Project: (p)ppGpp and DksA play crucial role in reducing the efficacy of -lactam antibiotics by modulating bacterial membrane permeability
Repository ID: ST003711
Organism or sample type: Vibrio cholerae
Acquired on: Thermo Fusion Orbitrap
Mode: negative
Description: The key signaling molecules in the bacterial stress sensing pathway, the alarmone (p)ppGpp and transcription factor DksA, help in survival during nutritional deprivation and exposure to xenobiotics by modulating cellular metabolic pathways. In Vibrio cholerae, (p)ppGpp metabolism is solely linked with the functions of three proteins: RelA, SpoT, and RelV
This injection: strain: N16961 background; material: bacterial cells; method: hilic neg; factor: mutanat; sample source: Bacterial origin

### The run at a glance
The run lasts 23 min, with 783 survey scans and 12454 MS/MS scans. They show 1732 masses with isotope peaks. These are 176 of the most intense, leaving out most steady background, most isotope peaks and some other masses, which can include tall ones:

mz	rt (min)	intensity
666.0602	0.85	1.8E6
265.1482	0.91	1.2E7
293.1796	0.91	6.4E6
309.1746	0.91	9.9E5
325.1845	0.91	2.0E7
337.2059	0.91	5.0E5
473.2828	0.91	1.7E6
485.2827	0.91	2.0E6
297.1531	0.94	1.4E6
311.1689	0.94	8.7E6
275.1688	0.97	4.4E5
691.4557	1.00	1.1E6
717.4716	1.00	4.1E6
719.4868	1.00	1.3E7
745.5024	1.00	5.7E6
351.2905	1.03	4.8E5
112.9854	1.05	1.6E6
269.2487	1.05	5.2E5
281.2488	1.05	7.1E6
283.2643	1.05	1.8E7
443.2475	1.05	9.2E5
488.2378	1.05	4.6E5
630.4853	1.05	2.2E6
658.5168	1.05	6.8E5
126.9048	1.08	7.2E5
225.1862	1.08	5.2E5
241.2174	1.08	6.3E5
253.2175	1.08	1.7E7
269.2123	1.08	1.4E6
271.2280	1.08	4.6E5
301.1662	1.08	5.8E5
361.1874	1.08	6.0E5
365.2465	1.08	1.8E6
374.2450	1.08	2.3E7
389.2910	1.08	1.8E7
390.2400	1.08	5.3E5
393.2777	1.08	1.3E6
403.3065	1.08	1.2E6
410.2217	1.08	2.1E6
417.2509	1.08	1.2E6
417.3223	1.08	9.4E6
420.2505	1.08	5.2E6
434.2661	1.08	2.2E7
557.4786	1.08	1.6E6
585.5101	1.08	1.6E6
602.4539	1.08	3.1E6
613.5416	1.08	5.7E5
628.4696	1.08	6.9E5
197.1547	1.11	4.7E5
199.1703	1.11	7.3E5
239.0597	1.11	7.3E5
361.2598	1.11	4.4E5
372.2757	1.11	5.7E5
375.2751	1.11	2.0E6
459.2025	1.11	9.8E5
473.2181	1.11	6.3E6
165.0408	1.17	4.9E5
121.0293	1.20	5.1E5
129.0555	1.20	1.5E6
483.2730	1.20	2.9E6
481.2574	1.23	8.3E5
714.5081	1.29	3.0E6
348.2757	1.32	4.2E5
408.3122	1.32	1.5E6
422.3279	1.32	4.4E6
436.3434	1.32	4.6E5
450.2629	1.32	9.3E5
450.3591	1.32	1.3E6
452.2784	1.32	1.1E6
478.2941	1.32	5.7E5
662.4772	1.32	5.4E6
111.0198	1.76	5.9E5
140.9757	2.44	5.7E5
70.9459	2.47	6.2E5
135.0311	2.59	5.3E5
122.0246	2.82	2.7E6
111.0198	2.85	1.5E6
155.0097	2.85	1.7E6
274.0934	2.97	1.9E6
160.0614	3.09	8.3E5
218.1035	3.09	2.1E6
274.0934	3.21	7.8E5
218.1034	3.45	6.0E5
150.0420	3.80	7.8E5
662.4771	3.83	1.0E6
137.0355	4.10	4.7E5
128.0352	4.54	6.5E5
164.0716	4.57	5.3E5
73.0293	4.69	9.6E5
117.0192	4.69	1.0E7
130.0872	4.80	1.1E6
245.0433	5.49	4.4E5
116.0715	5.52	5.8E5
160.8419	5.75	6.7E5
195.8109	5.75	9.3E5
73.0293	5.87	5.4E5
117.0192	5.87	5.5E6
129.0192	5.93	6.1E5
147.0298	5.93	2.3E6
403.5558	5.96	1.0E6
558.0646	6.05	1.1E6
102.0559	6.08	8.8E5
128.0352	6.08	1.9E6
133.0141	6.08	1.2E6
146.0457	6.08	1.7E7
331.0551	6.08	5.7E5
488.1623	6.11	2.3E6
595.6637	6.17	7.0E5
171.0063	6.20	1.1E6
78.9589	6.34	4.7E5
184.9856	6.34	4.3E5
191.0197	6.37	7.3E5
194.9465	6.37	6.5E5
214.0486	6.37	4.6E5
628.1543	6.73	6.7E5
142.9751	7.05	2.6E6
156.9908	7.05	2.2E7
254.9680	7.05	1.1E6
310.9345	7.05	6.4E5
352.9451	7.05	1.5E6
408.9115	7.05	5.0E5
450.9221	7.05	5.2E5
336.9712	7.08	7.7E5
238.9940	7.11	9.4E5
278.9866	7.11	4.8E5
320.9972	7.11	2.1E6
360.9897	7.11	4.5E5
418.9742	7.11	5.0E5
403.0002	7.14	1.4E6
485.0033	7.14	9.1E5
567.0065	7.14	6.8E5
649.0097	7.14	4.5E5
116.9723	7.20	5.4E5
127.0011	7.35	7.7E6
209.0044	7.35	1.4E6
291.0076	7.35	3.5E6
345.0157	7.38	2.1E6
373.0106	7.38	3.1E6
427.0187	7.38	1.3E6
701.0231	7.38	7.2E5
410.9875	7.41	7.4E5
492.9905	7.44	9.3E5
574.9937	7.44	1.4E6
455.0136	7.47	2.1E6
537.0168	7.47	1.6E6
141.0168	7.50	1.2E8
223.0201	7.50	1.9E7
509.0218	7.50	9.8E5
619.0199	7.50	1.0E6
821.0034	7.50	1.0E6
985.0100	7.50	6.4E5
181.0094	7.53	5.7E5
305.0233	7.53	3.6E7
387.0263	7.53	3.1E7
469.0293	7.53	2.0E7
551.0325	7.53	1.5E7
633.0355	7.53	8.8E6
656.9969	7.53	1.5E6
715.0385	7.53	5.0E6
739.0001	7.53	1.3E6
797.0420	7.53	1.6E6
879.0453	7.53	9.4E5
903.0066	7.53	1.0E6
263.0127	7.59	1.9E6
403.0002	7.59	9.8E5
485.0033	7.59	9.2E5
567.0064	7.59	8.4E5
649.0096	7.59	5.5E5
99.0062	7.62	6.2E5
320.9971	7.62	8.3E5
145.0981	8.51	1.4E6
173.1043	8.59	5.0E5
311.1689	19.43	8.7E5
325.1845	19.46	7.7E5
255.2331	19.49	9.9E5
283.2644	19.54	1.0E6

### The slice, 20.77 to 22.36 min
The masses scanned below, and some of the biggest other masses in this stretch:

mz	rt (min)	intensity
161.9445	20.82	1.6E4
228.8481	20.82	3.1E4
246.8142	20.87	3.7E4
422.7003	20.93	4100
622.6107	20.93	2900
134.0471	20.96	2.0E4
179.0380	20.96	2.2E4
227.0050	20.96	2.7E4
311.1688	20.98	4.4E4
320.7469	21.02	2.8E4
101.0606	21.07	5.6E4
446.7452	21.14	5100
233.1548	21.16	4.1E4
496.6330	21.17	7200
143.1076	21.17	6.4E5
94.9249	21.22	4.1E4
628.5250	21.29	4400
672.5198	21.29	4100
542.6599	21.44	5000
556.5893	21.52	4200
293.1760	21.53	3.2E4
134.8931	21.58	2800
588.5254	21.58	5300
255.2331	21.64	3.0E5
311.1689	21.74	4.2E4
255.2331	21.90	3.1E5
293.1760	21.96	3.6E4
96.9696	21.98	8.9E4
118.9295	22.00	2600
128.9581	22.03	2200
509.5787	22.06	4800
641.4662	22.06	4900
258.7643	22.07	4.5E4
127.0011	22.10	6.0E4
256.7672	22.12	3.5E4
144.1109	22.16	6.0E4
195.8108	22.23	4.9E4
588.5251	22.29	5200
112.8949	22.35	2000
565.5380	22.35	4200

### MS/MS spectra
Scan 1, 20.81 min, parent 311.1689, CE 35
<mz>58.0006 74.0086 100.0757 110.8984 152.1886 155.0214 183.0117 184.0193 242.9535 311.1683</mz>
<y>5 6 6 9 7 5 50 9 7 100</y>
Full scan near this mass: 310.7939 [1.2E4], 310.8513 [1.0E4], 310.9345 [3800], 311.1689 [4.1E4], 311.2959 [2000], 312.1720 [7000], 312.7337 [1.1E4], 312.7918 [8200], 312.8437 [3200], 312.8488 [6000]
Tentative composition C17H27O3S-. Estimated probability 0.55.
Peak assignments:
183.0117 C8H7O3S-
184.0193 C8H8O3S-•
311.1683 C17H27O3S- precursor
Structure candidates for C17H28O3S [M-H]-, most likely first:
16% 4-undecan-3-ylbenzenesulfonic acid, CCCCCCCCC(CC)c1ccc(S(=O)(=O)O)cc1
6% C11-LAS, CCCCCCC(CCCC)c1ccc(S(=O)(=O)O)cc1
5% 4-undecylbenzenesulfonic acid, CCCCCCCCCCCc1ccc(S(=O)(=O)O)cc1
4% 4-undecan-2-ylbenzenesulfonic acid, CCCCCCCCCC(C)c1ccc(S(=O)(=O)O)cc1
69% not listed

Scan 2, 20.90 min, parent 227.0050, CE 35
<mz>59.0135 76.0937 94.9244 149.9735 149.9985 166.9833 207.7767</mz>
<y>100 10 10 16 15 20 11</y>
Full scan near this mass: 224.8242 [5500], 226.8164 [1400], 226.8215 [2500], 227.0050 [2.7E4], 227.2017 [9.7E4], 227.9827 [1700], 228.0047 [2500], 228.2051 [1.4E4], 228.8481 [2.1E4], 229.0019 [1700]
Candidate ion formulas, none certain: C6H11O5S2-, score 0.27. The spectrum may be mixed.

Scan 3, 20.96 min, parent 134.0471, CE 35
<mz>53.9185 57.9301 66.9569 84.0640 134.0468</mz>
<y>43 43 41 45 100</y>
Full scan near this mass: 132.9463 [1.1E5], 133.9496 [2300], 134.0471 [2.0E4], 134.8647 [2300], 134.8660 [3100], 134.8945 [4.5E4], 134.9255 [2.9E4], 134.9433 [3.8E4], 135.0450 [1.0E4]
Tentative composition C5H4N5-. A better scan would help confirm this. Some main peaks are unassigned, so the spectrum may be mixed.

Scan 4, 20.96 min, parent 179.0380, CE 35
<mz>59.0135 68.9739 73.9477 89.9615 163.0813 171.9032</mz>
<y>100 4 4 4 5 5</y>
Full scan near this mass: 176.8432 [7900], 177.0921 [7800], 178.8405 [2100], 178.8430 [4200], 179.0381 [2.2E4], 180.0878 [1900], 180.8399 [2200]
Ion C6H11O4S-, likely [M-H]- of C6H12O4S; structure open. A better scan would help confirm this. Estimated probability 0.79.
Peak assignments:
59.0135 C2H3O2-

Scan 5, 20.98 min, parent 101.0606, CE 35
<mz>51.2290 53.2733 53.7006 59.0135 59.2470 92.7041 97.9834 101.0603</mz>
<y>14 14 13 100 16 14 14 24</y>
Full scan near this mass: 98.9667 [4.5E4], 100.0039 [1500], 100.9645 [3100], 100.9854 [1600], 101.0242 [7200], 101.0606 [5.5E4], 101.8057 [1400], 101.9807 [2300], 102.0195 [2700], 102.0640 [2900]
Ion C5H9O2-, likely [M-H]- of C5H10O2; structure open. A better scan would help confirm this. Estimated probability 0.82.
Peak assignments:
59.0135 C2H3O2-
101.0603 C5H9O2- precursor

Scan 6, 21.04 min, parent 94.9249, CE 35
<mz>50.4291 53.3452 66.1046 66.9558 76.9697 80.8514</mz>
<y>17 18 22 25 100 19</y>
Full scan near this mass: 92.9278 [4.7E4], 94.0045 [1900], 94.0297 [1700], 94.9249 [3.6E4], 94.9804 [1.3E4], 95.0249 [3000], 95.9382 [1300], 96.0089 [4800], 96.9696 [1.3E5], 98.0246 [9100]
Likely inorganic or metal-containing ion. A better scan would help confirm this. Estimated probability 0.78.

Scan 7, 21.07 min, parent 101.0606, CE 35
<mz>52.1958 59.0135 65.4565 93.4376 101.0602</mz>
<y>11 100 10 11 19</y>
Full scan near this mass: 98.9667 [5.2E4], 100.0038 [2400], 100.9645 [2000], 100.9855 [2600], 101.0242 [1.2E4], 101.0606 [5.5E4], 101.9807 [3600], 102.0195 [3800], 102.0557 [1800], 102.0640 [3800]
Ion C5H9O2-, likely [M-H]- of C5H10O2; structure open. A better scan would help confirm this. Estimated probability 0.77.
Peak assignments:
59.0135 C2H3O2-
101.0602 C5H9O2- precursor

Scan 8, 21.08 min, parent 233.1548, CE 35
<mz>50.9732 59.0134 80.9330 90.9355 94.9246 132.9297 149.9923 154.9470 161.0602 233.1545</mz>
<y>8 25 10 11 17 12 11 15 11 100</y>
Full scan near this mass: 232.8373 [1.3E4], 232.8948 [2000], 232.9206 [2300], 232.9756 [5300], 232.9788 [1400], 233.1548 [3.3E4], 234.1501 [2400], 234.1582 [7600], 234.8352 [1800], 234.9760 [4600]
Tentative composition C15H21O2-.

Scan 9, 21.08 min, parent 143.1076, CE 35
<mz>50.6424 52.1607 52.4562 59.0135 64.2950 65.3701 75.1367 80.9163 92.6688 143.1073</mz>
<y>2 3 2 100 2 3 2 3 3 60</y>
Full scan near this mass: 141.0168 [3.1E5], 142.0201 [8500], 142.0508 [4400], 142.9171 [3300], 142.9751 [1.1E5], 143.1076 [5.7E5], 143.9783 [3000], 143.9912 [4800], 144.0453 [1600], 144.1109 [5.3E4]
Ion C8H15O2-, likely [M-H]- of C8H16O2; structure open. Estimated probability 0.85.
Peak assignments:
59.0135 C2H3O2-
143.1073 C8H15O2- precursor
Structure candidates for C8H16O2 [M-H]-, most likely first:
27% octanoate, CCCCCCCC(=O)O
6% Hexyl acetate, CCCCCCOC(C)=O
67% not listed

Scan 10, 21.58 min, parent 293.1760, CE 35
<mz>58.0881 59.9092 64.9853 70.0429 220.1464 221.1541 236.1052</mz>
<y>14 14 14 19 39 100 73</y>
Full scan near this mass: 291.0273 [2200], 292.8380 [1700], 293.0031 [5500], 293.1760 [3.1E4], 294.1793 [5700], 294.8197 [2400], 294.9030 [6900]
Ion formula C17H25O4-; adduct and structure open. Estimated probability 1.00.
Peak assignments:
220.1464 C14H20O2-•
221.1541 C14H21O2-
236.1052 C13H16O4-•

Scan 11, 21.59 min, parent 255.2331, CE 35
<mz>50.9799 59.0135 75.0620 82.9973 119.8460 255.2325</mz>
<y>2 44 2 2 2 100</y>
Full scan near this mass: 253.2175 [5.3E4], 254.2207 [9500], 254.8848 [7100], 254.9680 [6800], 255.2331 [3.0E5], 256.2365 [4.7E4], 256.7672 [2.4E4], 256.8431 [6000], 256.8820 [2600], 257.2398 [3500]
Ion formula C16H31O2-; adduct and structure open. May be an in-source fragment. Estimated probability 0.98.
Peak assignments:
59.0135 C2H3O2-
255.2325 C16H31O2- precursor

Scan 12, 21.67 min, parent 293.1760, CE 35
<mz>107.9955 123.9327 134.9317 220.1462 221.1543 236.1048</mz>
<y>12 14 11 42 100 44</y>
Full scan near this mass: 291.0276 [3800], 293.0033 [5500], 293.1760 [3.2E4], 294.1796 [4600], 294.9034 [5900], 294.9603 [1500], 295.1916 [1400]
Formula only (level 4): ion C17H25O4-; adduct uncertain.
Peak assignments:
220.1462 C14H20O2-•
221.1543 C14H21O2-
236.1048 C13H16O4-•

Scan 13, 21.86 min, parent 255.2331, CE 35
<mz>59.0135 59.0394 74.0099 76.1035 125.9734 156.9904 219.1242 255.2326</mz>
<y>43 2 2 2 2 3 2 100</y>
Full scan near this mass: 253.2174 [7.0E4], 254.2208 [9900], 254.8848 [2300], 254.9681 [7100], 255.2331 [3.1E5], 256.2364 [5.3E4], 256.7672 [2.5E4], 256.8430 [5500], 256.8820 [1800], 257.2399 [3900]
Ion formula C16H31O2-; adduct and structure open. Estimated probability 0.94.
Peak assignments:
59.0135 C2H3O2-
255.2326 C16H31O2- precursor
Structure candidates for C16H32O2 [M-H]-, most likely first:
8% tetradecan-2-yl acetate, CCCCCCCCCCCCC(C)OC(C)=O
4% Tetradecyl acetate, CCCCCCCCCCCCCCOC(C)=O
4% tetradecan-7-yl acetate, CCCCCCCC(CCCCCC)OC(C)=O
3% tetradecan-6-yl acetate, CCCCCCCCC(CCCCC)OC(C)=O
81% not listed

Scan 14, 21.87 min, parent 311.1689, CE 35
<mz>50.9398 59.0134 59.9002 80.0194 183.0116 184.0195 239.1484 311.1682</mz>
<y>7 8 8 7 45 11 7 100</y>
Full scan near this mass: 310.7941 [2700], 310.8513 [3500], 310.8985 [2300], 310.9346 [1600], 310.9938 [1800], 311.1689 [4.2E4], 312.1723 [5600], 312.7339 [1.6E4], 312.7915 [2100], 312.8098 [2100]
Ion C17H27O3S-, likely [M-H]- of C17H28O3S; structure open. Estimated probability 0.91. Class: Benzene and substituted derivatives.
Peak assignments:
59.0134 C2H3O2-
183.0116 C8H7O3S-
184.0195 C8H8O3S-•
311.1682 C17H27O3S- precursor
Structure candidates for C17H28O3S [M-H]-, most likely first:
13% 4-undecan-3-ylbenzenesulfonic acid, CCCCCCCCC(CC)c1ccc(S(=O)(=O)O)cc1
11% 4-undecan-6-ylbenzenesulfonic acid, CCCCCC(CCCCC)c1ccc(S(=O)(=O)O)cc1
7% C11-LAS, CCCCCCC(CCCC)c1ccc(S(=O)(=O)O)cc1
7% 4-undecan-2-ylbenzenesulfonic acid, CCCCCCCCCC(C)c1ccc(S(=O)(=O)O)cc1
62% not listed

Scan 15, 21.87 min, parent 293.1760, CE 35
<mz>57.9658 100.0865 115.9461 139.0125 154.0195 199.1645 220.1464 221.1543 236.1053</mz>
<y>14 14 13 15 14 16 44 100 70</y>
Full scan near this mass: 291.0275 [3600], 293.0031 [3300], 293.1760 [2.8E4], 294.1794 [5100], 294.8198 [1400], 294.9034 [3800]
Ion formula C17H25O4-; adduct and structure open. Estimated probability 1.00.
Peak assignments:
220.1464 C14H20O2-•
221.1543 C14H21O2-
236.1053 C13H16O4-•

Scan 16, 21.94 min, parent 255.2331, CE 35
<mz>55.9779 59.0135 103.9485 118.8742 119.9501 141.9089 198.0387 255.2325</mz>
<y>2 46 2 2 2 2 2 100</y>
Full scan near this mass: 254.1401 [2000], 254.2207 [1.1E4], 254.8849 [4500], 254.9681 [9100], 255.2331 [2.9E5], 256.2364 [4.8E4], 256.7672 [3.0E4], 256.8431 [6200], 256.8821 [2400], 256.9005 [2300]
Ion formula C16H31O2-; adduct and structure open. Estimated probability 0.95.
Peak assignments:
59.0135 C2H3O2-
255.2325 C16H31O2- precursor
Structure candidates for C16H32O2 [M-H]-, most likely first:
5% tetradecan-2-yl acetate, CCCCCCCCCCCCC(C)OC(C)=O
4% Tetradecyl acetate, CCCCCCCCCCCCCCOC(C)=O
4% tetradecan-6-yl acetate, CCCCCCCCC(CCCCC)OC(C)=O
4% tetradecan-7-yl acetate, CCCCCCCC(CCCCCC)OC(C)=O
83% not listed

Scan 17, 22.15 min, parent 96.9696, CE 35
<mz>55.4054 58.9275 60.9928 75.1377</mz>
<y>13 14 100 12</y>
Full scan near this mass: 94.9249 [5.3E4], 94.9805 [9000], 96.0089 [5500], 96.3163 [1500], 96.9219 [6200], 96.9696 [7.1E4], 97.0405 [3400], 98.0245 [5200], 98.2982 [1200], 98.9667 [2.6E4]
Tentative composition CH2ClO3-. A better scan would help confirm this. Estimated probability 0.88.
Peak assignments:
60.9928 CHO3-
Structure candidates, most likely first:
20% Carbonic acid, O=C(O)O as [M+Cl]-
9% chloromethanetriol, OC(O)(O)Cl as [M-H]-
71% not listed

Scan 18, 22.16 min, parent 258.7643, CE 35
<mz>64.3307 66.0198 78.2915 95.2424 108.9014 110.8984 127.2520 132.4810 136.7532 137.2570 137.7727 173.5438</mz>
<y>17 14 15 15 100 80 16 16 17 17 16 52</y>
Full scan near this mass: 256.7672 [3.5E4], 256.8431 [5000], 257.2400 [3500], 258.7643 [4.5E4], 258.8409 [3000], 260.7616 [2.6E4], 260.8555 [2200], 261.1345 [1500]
Likely inorganic or metal-containing ion. A better scan would help confirm this. Estimated probability 0.78.

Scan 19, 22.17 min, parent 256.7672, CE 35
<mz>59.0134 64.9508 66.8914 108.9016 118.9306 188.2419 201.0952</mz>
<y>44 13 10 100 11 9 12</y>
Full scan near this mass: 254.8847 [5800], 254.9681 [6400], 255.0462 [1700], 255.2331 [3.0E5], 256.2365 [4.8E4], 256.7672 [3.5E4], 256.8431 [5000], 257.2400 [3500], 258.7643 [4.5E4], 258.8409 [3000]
Likely inorganic or metal-containing ion. Estimated probability 0.65. The spectrum may be mixed.

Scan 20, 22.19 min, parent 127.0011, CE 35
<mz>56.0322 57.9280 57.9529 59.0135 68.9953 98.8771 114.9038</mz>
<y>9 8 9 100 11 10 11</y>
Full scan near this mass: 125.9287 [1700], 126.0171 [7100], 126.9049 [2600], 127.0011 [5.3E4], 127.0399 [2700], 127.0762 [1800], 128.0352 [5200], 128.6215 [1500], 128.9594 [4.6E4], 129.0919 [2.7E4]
Tentative composition C3H2F3O2-. A better scan would help confirm this. Some main peaks are unassigned, so the spectrum may be mixed.

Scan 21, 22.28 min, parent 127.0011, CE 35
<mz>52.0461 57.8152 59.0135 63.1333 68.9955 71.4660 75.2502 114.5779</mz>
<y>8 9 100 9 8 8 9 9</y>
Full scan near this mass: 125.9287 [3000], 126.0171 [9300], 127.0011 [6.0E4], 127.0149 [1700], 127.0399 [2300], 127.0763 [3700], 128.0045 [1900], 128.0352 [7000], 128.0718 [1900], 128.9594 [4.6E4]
Tentative composition C3H2F3O2-. A better scan would help confirm this. Some main peaks are unassigned, so the spectrum may be mixed.

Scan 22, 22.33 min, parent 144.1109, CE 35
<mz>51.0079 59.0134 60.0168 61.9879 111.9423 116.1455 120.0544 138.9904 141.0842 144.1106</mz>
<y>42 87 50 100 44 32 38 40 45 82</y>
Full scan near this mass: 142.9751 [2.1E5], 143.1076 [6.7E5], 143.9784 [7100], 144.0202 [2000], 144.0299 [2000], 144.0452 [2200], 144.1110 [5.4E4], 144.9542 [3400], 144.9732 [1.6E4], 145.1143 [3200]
Tentative composition C8H15O2-. The selected precursor is its M+1 isotope peak.

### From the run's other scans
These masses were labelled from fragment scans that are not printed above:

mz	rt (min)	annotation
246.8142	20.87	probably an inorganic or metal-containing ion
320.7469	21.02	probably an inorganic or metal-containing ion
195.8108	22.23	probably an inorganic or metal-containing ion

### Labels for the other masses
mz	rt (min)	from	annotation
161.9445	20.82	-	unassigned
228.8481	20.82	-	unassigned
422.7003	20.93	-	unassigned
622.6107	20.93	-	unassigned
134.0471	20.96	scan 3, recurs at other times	tentatively C5H4N5- (the spectrum may be mixed) (perhaps background, or a peak's tail)
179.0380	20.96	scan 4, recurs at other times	probably C6H12O4S [M-H]- (perhaps background, or a peak's tail)
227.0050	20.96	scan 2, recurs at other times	unassigned (perhaps background, or a peak's tail)
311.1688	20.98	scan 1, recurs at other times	tentatively C17H27O3S- (perhaps background, or a peak's tail)
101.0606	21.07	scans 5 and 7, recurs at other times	probably C5H10O2 [M-H]- (perhaps background, or a peak's tail)
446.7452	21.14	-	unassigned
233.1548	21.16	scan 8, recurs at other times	tentatively C15H21O2- (perhaps background, or a peak's tail)
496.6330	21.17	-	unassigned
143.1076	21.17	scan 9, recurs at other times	probably C8H16O2 [M-H]- (perhaps background, or a peak's tail)
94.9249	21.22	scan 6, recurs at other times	probably an inorganic or metal-containing ion (perhaps background, or a peak's tail)
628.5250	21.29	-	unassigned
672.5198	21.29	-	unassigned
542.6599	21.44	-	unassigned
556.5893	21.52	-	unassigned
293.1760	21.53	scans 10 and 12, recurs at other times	C17H25O4- (perhaps background, or a peak's tail)
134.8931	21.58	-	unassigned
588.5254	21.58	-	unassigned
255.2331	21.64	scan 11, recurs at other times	C16H31O2- (perhaps background, or a peak's tail)
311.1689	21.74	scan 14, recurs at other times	probably C17H28O3S [M-H]- (perhaps background, or a peak's tail)
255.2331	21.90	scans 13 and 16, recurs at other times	C16H31O2- (perhaps background, or a peak's tail)
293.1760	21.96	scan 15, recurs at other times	C17H25O4- (perhaps background, or a peak's tail)
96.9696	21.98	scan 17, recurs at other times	tentatively CH2ClO3- (perhaps background, or a peak's tail)
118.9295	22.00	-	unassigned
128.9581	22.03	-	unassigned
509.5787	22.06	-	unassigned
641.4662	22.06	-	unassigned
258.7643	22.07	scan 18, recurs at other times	probably an inorganic or metal-containing ion (perhaps background, or a peak's tail)
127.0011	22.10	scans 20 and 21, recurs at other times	tentatively C3H2F3O2- (the spectrum may be mixed) (perhaps background, or a peak's tail)
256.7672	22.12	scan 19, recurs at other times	probably an inorganic or metal-containing ion (perhaps background, or a peak's tail)
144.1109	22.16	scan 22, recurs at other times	perhaps an isotope peak of C8H15O2- (perhaps background, or a peak's tail)
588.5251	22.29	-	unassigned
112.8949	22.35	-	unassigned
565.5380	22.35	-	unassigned